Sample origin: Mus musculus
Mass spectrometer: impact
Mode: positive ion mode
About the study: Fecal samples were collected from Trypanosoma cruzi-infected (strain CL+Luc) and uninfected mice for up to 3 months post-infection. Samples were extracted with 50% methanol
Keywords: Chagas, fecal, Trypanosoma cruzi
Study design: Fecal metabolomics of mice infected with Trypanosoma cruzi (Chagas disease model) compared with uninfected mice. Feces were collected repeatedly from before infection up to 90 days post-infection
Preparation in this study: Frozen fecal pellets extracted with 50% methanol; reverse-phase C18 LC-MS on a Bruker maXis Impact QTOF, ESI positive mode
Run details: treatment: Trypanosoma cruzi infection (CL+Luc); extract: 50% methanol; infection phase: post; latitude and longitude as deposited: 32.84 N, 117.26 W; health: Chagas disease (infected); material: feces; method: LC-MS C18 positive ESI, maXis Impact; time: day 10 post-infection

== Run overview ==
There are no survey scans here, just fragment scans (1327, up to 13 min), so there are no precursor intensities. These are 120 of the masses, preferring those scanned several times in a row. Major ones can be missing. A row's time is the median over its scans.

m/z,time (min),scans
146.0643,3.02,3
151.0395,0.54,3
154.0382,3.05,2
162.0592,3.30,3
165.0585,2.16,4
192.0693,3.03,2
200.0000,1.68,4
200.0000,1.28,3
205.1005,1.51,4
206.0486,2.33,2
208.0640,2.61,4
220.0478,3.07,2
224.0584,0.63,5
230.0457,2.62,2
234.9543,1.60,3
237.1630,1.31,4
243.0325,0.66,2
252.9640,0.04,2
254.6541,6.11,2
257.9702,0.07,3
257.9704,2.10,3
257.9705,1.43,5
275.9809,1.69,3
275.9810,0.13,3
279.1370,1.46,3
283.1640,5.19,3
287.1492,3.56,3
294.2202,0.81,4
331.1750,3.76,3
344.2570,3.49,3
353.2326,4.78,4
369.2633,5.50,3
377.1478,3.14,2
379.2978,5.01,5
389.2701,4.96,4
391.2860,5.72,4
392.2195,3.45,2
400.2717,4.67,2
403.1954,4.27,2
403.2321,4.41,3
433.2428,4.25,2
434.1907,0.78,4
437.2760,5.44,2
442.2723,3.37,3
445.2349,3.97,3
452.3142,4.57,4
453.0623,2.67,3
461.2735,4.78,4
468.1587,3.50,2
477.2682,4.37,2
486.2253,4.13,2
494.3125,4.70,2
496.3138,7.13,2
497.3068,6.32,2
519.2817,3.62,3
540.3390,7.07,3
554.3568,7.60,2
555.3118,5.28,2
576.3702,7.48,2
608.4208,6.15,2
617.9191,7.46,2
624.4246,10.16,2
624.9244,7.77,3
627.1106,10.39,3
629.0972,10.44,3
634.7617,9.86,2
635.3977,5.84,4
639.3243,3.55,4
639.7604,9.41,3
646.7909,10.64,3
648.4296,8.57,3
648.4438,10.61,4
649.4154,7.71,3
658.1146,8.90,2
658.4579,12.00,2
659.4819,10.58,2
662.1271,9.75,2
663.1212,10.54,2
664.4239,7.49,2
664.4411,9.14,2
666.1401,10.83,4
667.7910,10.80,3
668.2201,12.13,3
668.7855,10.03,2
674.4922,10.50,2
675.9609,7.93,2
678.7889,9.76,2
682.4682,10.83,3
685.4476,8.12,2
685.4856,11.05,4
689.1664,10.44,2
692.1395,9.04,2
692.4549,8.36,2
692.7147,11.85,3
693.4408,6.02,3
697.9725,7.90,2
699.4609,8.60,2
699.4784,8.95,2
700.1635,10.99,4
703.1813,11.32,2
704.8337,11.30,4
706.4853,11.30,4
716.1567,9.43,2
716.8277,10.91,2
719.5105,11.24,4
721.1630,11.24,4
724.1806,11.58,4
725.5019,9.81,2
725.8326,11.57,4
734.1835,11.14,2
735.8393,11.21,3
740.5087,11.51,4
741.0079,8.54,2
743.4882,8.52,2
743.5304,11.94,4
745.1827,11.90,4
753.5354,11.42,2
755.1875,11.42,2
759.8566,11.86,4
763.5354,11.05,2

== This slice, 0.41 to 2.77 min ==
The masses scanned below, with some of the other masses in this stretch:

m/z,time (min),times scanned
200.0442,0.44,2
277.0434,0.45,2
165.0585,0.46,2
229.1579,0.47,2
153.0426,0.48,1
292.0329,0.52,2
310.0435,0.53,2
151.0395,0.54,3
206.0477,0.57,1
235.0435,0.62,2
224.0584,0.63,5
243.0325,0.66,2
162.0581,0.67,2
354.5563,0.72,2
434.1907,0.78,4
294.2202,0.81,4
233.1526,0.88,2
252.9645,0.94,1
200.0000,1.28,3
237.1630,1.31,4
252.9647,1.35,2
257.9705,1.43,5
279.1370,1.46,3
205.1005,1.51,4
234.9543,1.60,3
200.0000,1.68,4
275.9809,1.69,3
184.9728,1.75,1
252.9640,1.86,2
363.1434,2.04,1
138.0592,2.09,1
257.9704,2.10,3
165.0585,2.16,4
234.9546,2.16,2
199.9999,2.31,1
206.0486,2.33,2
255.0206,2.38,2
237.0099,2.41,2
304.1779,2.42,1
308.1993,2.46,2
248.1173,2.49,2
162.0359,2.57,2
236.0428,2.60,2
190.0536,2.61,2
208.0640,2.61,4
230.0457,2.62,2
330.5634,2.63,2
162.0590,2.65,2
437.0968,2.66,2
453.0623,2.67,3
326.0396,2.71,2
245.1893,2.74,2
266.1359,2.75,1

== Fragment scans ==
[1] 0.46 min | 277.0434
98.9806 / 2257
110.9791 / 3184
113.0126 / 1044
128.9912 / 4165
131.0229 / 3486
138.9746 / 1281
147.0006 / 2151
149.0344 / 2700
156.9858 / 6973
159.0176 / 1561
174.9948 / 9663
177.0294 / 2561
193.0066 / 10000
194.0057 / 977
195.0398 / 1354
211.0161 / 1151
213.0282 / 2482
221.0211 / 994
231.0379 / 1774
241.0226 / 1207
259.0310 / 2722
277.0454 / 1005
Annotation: Precursor loses 2 H2O to 241.0226, CH2O2 to 231.0379, CH2O2 + H2O to 213.0282.

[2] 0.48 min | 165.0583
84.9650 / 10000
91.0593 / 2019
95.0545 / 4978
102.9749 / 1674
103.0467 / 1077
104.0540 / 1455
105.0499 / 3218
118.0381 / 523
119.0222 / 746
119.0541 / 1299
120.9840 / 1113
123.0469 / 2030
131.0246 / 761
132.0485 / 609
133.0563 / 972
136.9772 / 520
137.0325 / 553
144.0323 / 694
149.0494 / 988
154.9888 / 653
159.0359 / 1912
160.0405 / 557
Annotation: Reads as inorganic or metal-containing ion. A better scan would help confirm this.

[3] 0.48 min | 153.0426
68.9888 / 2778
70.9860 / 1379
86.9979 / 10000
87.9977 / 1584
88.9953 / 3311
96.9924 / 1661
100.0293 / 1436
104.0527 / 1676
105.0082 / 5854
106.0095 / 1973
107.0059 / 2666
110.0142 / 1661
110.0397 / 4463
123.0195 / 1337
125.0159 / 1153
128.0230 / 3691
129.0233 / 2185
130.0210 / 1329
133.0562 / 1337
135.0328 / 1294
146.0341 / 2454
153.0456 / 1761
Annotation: Precursor loses H2O to 135.0328.

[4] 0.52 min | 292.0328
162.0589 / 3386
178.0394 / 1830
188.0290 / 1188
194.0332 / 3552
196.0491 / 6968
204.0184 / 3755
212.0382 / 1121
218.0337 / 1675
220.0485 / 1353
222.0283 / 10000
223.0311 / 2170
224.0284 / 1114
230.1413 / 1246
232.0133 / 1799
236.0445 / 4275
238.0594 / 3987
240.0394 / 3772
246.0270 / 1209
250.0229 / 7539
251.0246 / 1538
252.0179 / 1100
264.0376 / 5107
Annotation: Likely calcium adduct ion: CaC12H14NO3S+.

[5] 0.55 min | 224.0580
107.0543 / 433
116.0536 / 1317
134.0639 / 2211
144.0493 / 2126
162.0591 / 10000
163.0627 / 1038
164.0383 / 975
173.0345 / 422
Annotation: Best ion formula, uncertain: C10H10NO5+. A better scan would help confirm this. Much of the strong signal is not assigned to this ion.

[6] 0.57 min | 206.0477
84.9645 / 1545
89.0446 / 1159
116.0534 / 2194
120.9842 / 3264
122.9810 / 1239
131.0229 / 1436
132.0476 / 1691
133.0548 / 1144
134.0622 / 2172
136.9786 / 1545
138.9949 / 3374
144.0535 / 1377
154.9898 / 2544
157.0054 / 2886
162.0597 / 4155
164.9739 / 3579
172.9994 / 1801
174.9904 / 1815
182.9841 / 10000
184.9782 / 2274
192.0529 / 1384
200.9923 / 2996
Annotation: Best ion formula, uncertain: C7H12NO4S+. A better scan would help confirm this. Much of the strong signal is not assigned to this ion.

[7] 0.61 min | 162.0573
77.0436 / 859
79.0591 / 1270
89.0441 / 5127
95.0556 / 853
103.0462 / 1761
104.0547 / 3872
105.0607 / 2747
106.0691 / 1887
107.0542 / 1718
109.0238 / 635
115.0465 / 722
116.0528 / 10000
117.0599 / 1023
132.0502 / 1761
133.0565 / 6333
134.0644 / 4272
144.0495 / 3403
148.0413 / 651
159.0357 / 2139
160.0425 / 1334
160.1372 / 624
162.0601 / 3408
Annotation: Best ion formula, uncertain: C9H8NO2+. Possibly formed in the source. Much of the strong signal is not assigned to this ion.

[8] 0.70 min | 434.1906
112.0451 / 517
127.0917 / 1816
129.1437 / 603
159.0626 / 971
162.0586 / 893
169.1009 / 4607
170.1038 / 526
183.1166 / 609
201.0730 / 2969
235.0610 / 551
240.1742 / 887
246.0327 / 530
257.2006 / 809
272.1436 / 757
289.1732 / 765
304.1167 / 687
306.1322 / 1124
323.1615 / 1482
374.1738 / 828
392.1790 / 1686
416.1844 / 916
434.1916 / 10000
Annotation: C17H32N5O4S2+; most likely C17H31N5O4S2 as [M+H]+. No structure assigned.
Peak assignments:
434.1916 precursor
416.1844 C17H30N5O3S2+ loss of H2O
392.1790 C15H30N5O3S2+ loss of C2H2O
323.1615 C12H27N4O2S2+ loss of C5H5NO2
306.1322 C12H24N3O2S2+ loss of C5H8N2O2
304.1167 C12H22N3O2S2+ loss of C5H10N2O2
289.1732 C12H25N4O2S+ loss of C5H7NO2S
183.1166 C14H15+
169.1009 C13H13+
162.0586 C6H12NO2S+

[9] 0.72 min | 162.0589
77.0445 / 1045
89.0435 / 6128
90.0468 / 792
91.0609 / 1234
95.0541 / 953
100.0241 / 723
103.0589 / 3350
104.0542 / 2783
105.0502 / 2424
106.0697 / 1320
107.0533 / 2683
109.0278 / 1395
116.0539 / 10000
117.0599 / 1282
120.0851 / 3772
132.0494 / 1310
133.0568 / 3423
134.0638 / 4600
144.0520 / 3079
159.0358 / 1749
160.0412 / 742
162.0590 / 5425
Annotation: Best ion formula, uncertain: C6H12NO2S+. A better scan would help confirm this.
Peak assignments:
162.0590 precursor
134.0638 C5H12NOS+ loss of CO
132.0494 C5H10NOS+ loss of CH2O
116.0539 C5H10NS+ loss of CH2O2
107.0533 C4H11OS+ loss of C2HNO
106.0697 C4H12NS+ loss of C2O2
104.0542 C4H10NS+ loss of C2H2O2
103.0589 C5H11S+ loss of CHNO2
89.0435 C4H9S+ loss of C2H3NO2

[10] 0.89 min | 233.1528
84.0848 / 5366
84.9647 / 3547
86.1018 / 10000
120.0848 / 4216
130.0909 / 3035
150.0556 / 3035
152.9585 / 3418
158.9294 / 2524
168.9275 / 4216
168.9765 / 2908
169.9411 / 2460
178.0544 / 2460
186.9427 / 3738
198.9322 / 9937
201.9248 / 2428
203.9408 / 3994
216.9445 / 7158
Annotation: Best ion formula, uncertain: C10H21N2O4+. A better scan would help confirm this. Much of the strong signal is not assigned to this ion.

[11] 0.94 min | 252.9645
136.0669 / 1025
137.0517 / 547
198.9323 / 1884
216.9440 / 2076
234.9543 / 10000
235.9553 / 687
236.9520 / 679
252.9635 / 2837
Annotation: Reads as inorganic or metal-containing ion.

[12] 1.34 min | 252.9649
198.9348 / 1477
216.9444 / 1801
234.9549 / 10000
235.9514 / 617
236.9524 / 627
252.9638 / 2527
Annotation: Reads as inorganic or metal-containing ion.

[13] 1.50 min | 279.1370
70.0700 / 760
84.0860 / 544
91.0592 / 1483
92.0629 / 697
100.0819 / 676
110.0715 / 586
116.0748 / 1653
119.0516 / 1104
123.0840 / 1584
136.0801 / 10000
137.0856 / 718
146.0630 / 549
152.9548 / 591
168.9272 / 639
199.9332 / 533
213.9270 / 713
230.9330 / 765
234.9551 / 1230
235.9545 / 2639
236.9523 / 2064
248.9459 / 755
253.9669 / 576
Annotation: Best ion formula, uncertain: C14H19N2O4+. A better scan would help confirm this. Much of the strong signal is not assigned to this ion.

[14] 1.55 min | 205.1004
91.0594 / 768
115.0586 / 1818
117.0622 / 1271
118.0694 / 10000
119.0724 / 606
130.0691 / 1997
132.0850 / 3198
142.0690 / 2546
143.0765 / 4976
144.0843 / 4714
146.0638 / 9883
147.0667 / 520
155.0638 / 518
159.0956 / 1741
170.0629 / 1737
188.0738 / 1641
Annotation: C11H13N2O2+; most likely C11H12N2O2 as [M+H]+. No structure assigned. Much of the strong signal is not assigned to this ion.

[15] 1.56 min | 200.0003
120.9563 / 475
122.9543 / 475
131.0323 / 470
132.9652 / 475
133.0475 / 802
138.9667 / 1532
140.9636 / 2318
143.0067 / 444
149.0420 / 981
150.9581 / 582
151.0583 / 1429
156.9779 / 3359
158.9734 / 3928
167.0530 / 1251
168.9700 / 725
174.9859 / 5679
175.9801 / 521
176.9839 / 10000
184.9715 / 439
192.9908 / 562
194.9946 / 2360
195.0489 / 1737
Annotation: Reads as inorganic or metal-containing ion.

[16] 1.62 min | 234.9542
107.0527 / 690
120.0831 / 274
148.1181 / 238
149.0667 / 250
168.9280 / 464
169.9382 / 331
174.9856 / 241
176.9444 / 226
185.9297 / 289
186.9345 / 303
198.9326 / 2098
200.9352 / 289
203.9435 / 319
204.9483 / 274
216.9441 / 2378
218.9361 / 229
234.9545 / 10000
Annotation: Reads as inorganic or metal-containing ion.

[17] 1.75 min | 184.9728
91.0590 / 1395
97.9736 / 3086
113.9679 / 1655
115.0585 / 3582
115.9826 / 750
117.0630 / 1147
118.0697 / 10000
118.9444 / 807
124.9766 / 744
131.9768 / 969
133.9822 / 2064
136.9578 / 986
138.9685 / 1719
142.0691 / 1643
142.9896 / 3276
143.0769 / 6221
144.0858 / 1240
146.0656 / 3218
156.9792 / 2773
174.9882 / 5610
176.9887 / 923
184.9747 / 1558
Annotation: Reads as inorganic or metal-containing ion. A better scan would help confirm this.

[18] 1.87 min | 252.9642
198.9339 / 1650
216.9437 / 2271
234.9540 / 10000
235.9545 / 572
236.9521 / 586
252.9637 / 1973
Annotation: Reads as inorganic or metal-containing ion.

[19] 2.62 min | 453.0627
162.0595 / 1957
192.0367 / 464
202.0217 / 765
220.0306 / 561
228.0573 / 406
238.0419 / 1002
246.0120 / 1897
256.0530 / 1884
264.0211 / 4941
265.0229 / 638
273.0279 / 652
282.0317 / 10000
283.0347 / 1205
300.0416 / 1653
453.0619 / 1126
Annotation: Formula candidates: C18H17N2O10S+ 0.24.

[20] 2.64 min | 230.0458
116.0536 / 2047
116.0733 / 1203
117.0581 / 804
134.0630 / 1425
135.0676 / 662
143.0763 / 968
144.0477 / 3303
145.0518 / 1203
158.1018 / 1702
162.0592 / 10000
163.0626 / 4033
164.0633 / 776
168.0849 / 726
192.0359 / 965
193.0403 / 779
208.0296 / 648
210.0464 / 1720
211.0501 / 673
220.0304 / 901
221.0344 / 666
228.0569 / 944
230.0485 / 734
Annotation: C7H13NNaO4S+; most likely C7H13NO4S as [M+Na]+. No structure assigned. Class: Carboxylic acids and derivatives. Another ion of the same compound would help confirm this.
Peak assignments:
230.0485 precursor
162.0592 C6H12NO2S+ loss of CHNaO2
134.0630 C5H12NOS+ loss of C2HNaO3
116.0536 C5H10NS+ loss of C2H3NaO4

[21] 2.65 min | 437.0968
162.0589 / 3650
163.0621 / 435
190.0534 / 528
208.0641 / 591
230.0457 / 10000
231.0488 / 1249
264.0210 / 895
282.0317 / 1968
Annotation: Best ion formula, uncertain: C20H18N2NaO8+.

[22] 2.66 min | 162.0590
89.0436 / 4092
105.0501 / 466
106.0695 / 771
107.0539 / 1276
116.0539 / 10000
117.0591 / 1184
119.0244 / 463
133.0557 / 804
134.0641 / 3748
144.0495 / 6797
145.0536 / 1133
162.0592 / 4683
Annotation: Best ion formula, uncertain: C6H12NO2S+. A better scan would help confirm this.
Peak assignments:
162.0592 precursor
144.0495 C6H10NOS+ loss of H2O
134.0641 C5H12NOS+ loss of CO
116.0539 C5H10NS+ loss of CH2O2
107.0539 C4H11OS+ loss of C2HNO
106.0695 C4H12NS+ loss of C2O2
89.0436 C4H9S+ loss of C2H3NO2

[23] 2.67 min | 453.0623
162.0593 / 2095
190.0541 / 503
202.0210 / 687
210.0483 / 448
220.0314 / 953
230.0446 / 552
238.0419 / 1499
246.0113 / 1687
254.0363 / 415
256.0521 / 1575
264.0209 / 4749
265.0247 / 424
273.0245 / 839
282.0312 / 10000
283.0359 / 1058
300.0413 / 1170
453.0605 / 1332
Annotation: Formula candidates: C18H17N2O10S+ 0.24.

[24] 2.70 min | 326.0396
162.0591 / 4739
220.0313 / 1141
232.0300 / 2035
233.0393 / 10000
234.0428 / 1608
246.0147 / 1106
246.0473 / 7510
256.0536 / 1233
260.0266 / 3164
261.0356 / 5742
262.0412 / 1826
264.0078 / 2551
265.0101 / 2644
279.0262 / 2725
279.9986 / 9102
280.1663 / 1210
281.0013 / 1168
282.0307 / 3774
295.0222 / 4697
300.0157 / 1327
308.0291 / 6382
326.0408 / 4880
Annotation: Likely Urothion, CSc1c(C(O)CO)sc2nc3nc(N)[nH]c(=O)c3nc12 (C11H11N5O3S2, [M+H]+).
Peak assignments:
326.0408 precursor
308.0291 C11H10N5O2S2+ loss of H2O
279.9986 C9H6N5O2S2+ loss of C2H6O
256.0536 C8H10N5O3S+ loss of C3H2S
232.0300 C9H6N5OS+ loss of C2H6O2S
220.0313 C8H6N5OS+ loss of C3H6O2S
Possible structures for C11H11N5O3S2 [M+H]+ (probability):
Urothion, CSc1c(C(O)CO)sc2nc3nc(N)[nH]c(=O)c3nc12 0.79
none of these 0.21

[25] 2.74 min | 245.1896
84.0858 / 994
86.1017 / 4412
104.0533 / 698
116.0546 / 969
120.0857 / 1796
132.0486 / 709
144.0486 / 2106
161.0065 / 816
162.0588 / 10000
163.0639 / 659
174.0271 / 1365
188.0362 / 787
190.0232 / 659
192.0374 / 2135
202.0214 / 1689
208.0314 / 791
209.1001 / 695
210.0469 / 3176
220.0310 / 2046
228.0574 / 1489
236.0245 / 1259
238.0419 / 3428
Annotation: Best ion formula, uncertain: C12H25N2O3+. A better scan would help confirm this. Much of the strong signal is not assigned to this ion.

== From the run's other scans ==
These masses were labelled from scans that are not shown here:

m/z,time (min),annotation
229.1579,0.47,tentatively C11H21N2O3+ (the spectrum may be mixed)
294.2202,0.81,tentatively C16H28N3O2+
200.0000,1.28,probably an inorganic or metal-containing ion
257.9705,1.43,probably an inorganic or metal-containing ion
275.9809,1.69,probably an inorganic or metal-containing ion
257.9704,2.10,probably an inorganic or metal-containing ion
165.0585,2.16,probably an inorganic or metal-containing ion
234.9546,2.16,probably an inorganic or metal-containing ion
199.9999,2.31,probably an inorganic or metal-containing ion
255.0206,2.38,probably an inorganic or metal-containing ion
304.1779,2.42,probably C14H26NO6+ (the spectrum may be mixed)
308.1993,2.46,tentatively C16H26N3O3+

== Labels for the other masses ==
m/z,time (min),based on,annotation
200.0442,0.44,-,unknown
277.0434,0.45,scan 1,unknown
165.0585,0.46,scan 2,probably an inorganic or metal-containing ion
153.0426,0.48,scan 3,unknown
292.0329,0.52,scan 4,probably a calcium adduct ion
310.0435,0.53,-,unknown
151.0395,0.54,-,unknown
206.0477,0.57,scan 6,tentatively C7H12NO4S+ (the spectrum may be mixed)
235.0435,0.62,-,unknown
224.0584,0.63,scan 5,tentatively C10H10NO5+ (the spectrum may be mixed)
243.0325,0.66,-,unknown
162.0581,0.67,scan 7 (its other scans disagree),tentatively C9H8NO2+ (the spectrum may be mixed)
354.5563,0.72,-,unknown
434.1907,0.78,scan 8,probably C17H31N5O4S2 [M+H]+
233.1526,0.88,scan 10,tentatively C10H21N2O4+ (the spectrum may be mixed)
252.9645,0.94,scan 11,probably an inorganic or metal-containing ion
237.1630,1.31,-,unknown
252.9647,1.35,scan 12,probably an inorganic or metal-containing ion
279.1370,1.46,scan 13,tentatively C14H19N2O4+ (the spectrum may be mixed)
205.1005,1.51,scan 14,probably C11H12N2O2 [M+H]+ (the spectrum may be mixed)
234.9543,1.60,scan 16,probably an inorganic or metal-containing ion
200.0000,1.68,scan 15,probably an inorganic or metal-containing ion
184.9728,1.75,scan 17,probably an inorganic or metal-containing ion
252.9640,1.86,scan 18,probably an inorganic or metal-containing ion
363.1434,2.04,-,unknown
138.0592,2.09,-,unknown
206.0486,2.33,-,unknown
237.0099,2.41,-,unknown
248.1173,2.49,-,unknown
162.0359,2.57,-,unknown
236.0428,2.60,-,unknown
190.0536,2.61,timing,probably [M+H-H2O]+ of the molecule that gives 230.0457 (C7H13NO4S)
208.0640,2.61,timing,probably [M+H]+ of the molecule that gives 230.0457 (C7H13NO4S)
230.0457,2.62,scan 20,probably C7H13NO4S [M+Na]+
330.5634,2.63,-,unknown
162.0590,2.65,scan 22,tentatively C6H12NO2S+
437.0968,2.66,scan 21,tentatively C20H18N2NaO8+
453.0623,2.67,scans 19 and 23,unknown
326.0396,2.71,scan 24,"likely Urothion, C11H11N5O3S2 [M+H]+"
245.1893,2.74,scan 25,tentatively C12H25N2O3+ (the spectrum may be mixed)
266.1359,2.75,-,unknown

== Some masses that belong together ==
- At 2.62 min, 3 masses probably come from one molecule, C7H13NO4S: 230.0457 [M+Na]+, 208.0640 [M+H]+ and 190.0536 [M+H-H2O]+.